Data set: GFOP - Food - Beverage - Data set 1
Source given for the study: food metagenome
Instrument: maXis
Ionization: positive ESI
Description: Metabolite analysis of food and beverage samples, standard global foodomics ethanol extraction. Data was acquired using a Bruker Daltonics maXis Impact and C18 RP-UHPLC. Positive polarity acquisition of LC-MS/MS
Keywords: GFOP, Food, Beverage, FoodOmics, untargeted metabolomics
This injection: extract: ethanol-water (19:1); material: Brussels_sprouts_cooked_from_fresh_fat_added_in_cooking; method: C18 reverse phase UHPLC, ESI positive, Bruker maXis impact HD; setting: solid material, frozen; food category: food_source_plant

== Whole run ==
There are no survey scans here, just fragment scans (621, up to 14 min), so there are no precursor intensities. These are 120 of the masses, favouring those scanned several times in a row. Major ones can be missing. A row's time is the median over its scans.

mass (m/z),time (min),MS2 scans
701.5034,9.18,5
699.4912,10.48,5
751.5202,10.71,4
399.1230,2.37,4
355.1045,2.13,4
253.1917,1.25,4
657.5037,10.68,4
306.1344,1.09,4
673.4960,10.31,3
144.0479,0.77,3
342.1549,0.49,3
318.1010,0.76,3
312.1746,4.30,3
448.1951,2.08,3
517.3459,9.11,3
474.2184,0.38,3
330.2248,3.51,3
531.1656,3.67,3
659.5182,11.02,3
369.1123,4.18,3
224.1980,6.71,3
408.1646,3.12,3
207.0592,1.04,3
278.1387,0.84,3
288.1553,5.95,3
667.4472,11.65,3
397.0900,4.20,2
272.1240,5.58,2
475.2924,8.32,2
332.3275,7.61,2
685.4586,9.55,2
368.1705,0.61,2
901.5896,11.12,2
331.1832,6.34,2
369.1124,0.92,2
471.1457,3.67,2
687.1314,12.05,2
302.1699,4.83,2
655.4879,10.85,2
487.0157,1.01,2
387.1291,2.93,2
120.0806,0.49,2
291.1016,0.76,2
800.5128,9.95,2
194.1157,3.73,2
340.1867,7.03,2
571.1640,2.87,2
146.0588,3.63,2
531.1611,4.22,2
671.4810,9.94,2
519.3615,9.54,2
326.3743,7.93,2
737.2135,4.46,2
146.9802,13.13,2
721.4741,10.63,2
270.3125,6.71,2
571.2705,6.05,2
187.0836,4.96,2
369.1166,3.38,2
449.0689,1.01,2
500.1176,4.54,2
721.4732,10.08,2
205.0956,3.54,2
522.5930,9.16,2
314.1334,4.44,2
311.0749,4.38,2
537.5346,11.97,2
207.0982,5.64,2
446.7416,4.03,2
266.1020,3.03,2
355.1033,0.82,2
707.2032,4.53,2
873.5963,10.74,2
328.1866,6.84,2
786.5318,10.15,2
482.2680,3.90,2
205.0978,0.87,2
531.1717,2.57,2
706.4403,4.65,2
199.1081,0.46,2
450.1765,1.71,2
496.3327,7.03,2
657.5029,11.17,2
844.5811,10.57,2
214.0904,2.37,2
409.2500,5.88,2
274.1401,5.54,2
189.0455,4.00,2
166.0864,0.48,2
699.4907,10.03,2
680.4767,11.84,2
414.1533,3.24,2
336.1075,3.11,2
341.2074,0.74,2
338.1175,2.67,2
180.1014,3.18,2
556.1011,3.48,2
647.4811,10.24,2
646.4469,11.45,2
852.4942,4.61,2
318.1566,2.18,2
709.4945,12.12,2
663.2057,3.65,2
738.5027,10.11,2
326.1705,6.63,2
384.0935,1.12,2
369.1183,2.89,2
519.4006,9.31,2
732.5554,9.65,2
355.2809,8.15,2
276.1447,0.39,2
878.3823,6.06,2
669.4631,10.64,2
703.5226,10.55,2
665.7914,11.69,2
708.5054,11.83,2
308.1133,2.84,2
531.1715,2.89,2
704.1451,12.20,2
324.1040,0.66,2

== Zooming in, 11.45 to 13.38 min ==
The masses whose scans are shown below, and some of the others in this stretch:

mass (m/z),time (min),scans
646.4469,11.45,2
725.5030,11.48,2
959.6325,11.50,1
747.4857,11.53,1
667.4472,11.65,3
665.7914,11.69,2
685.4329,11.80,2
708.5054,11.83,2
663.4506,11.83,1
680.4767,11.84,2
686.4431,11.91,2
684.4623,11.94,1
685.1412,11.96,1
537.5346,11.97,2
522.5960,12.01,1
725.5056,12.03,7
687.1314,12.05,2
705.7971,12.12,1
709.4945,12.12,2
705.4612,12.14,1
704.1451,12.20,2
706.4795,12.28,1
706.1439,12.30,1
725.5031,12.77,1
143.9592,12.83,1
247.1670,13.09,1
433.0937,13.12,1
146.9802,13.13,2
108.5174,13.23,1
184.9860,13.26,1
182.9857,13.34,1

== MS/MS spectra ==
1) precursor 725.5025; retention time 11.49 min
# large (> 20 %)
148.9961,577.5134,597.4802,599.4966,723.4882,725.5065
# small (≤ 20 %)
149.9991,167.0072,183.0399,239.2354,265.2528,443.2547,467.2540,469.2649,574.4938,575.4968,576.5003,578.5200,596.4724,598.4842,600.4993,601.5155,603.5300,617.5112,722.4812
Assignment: Likely formula C39H75O8P ([M+Na]+, ion C39H75NaO8P+). Estimated probability 0.98. Likely class: Glycerophospholipids.
Assigned peaks:
  148.9961 C2H7NaO4P+
  167.0072 C2H9NaO5P+
  239.2354 C16H31O+
  467.2540 C23H41NaO6P+
  469.2649 C23H43NaO6P+
  601.5155 C37H70NaO4+
  603.5300 C37H72NaO4+
  725.5065 C39H75NaO8P+ precursor

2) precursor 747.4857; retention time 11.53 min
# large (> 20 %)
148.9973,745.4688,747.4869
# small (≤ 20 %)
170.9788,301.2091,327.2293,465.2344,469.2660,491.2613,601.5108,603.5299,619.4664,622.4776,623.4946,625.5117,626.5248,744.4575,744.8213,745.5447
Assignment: Ion formula probably C41H73NaO8P+. This ion alone may not settle the call. Estimated probability 0.83.
Assigned peaks:
  148.9973 C2H7NaO4P+
  747.4869 C41H73NaO8P+ precursor

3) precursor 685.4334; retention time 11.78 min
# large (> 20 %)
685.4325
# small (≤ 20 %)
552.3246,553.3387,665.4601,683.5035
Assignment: Ion formula probably C42H63NaO4P+. This ion alone may not settle the call.

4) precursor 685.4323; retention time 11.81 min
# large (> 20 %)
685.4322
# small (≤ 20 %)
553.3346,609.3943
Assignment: Likely Tris(2,4-di-tert-butylphenyl)phosphate, CC(C)(C)c1ccc(OP(=O)(Oc2ccc(C(C)(C)C)cc2C(C)(C)C)Oc2ccc(C(C)(C)C)cc2C(C)(C)C)c(C(C)(C)C)c1 (C42H63O4P, [M+Na]+). Estimated probability 0.81. Likely class: Organic phosphoric acids and derivatives. This ion alone may not settle the call.
Assigned peaks:
  553.3346 C32H51NaO4P+
  685.4322 C42H63NaO4P+ precursor

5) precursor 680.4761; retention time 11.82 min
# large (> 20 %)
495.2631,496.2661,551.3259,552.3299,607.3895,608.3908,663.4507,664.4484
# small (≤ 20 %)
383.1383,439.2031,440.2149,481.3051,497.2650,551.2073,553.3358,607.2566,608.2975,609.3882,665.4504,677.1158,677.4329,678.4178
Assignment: Appears at about the same time as scan 4, and the two masses fit one molecule, C42H63O4P, as [M+Na]+ there and [M+NH4]+ here. The ion is then C42H67NO4P+.
Assigned peaks:
  439.2031 C26H32O4P+
  495.2631 C30H40O4P+
  551.3259 C34H48O4P+
  607.3895 C38H56O4P+ loss of C4H11N
  663.4507 C42H64O4P+ loss of NH3
  664.4484 C41H63NO4P+ loss of CH4

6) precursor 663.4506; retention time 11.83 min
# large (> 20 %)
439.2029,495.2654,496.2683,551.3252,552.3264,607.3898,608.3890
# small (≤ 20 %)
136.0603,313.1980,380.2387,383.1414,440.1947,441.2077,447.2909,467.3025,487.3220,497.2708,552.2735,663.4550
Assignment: Comes out with scan 4, and the two masses fit one molecule, C42H63O4P, as [M+Na]+ there and [M+H]+ here. Likely Tris(2,4-di-tert-butylphenyl)phosphate, CC(C)(C)c1ccc(OP(=O)(Oc2ccc(C(C)(C)C)cc2C(C)(C)C)Oc2ccc(C(C)(C)C)cc2C(C)(C)C)c(C(C)(C)C)c1 (C42H63O4P, [M+H]+). A better scan would help confirm this. Estimated probability 0.73.
Assigned peaks:
  313.1980 C24H25+
  383.1414 C22H24O4P+
  439.2029 C26H32O4P+
  495.2654 C30H40O4P+
  551.3252 C34H48O4P+
  607.3898 C38H56O4P+ loss of C4H8
  663.4550 C42H64O4P+ precursor
Chance of each structure for C42H63O4P [M+H]+:
  Tris(2,4-di-tert-butylphenyl)phosphate, CC(C)(C)c1ccc(OP(=O)(Oc2ccc(C(C)(C)C)cc2C(C)(C)C)Oc2ccc(C(C)(C)C)cc2C(C)(C)C)c(C(C)(C)C)c1 (0.73)
  none of these (0.27)

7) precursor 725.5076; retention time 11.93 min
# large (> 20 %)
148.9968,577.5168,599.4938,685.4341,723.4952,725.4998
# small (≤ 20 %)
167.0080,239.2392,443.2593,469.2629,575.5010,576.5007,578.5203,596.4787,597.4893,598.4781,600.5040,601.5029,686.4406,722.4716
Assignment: Likely formula C39H75O8P ([M+Na]+, ion C39H75NaO8P+). Estimated probability 0.96. Likely class: Glycerophospholipids.
Assigned peaks:
  148.9968 C2H7NaO4P+
  239.2392 C16H31O+
  469.2629 C23H43NaO6P+

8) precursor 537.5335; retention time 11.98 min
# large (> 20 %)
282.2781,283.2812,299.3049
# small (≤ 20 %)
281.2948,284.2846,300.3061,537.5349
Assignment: Tentatively N-[2-(hexadecanoylamino)ethyl]hexadecanamide, CCCCCCCCCCCCCCCC(=O)NCCNC(=O)CCCCCCCCCCCCCCC or a related isomer (C34H68N2O2, [M+H]+). Estimated probability 0.68. Likely class: Fatty Acyls.
Assigned peaks:
  281.2948 C18H37N2+
  282.2781 C18H36NO+
  299.3049 C18H39N2O+
  537.5349 C34H69N2O2+ precursor

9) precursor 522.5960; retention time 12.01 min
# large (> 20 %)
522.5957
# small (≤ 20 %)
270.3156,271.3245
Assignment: Ion formula C36H76N+; adduct and structure open. A better scan would help confirm this. Estimated probability 0.97.
Assigned peaks:
  270.3156 C18H40N+
  522.5957 C36H76N+ precursor

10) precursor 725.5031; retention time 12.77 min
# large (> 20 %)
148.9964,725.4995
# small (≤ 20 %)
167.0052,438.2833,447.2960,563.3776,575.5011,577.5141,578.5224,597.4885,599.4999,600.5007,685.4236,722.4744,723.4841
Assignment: Likely formula C39H75O8P ([M+Na]+, ion C39H75NaO8P+). Estimated probability 0.95. Likely class: Glycerophospholipids.
Assigned peaks:
  148.9964 C2H7NaO4P+
  563.3776 C31H57NaO5P+
  599.4999 C37H68NaO4+
  725.4995 C39H75NaO8P+ precursor

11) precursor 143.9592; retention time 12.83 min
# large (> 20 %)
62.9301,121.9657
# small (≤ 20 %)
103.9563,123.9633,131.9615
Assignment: Likely inorganic or metal-containing ion. Estimated probability 0.80.

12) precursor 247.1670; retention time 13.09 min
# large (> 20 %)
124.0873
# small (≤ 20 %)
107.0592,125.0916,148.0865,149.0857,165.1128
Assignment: Ion formula probably C12H19N6+. Estimated probability 0.74.
Assigned peaks:
  107.0592 C6H7N2+
  124.0873 C6H10N3+
  148.0865 C8H10N3+ loss of C4H9N3
  165.1128 C8H13N4+ loss of C4H6N2

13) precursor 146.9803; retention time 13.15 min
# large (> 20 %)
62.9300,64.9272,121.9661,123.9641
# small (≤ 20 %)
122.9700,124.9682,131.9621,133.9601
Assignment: Likely inorganic or metal-containing ion. Estimated probability 0.80.

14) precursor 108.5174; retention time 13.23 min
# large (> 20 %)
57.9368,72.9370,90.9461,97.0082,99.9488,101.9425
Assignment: Likely inorganic or metal-containing ion. Estimated probability 0.80.

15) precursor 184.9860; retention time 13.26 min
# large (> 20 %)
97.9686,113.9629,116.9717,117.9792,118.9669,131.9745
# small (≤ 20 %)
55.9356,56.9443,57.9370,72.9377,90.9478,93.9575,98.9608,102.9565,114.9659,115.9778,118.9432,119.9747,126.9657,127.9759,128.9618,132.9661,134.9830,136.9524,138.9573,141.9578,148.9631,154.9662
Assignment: Likely inorganic or metal-containing ion. Estimated probability 0.80.

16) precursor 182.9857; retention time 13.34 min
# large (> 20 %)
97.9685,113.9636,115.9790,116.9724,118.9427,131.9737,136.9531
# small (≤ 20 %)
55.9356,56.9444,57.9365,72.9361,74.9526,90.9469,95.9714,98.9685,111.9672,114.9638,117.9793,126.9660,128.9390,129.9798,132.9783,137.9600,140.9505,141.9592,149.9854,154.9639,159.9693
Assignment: Likely inorganic or metal-containing ion. Estimated probability 0.80.

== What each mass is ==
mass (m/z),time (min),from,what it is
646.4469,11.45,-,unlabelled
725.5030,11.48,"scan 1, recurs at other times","probably C39H75O8P [M+Na]+ (perhaps background, or a peak's tail)"
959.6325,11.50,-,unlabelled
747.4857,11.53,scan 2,tentatively C41H73NaO8P+
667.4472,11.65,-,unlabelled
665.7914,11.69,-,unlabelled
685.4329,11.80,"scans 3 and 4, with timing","probably [M+Na]+ of the molecule that gives 663.4506 (likely Tris(2,4-di-tert-butylphenyl)phosphate), usually a lab contaminant"
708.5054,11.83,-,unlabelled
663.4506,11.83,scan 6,"likely Tris(2,4-di-tert-butylphenyl)phosphate, C42H63O4P [M+H]+, usually a lab contaminant"
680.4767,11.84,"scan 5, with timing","probably [M+NH4]+ of the molecule that gives 663.4506 (likely Tris(2,4-di-tert-butylphenyl)phosphate), usually a lab contaminant"
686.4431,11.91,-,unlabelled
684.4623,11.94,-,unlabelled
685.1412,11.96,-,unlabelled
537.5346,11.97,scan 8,"tentatively N-[2-(hexadecanoylamino)ethyl]hexadecanamide or an isomer, C34H68N2O2 [M+H]+, usually a lab contaminant"
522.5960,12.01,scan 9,probably C36H76N+
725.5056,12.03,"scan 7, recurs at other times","probably C39H75O8P [M+Na]+ (perhaps background, or a peak's tail)"
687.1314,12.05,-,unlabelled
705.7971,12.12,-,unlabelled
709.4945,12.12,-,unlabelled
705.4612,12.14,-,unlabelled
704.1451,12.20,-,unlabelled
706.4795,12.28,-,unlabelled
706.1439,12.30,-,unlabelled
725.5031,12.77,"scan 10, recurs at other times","probably C39H75O8P [M+Na]+ (perhaps background, or a peak's tail)"
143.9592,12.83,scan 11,probably an inorganic or metal-containing ion
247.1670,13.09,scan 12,tentatively C12H19N6+
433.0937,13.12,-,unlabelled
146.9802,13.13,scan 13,probably an inorganic or metal-containing ion
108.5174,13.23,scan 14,probably an inorganic or metal-containing ion
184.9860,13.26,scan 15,probably an inorganic or metal-containing ion
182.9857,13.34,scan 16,probably an inorganic or metal-containing ion

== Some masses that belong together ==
- At 11.83 min, 3 masses probably come from one molecule, likely Tris(2,4-di-tert-butylphenyl)phosphate (C42H63O4P), usually a lab contaminant: 663.4506 [M+H]+, 685.4329 [M+Na]+ and 680.4767 [M+NH4]+.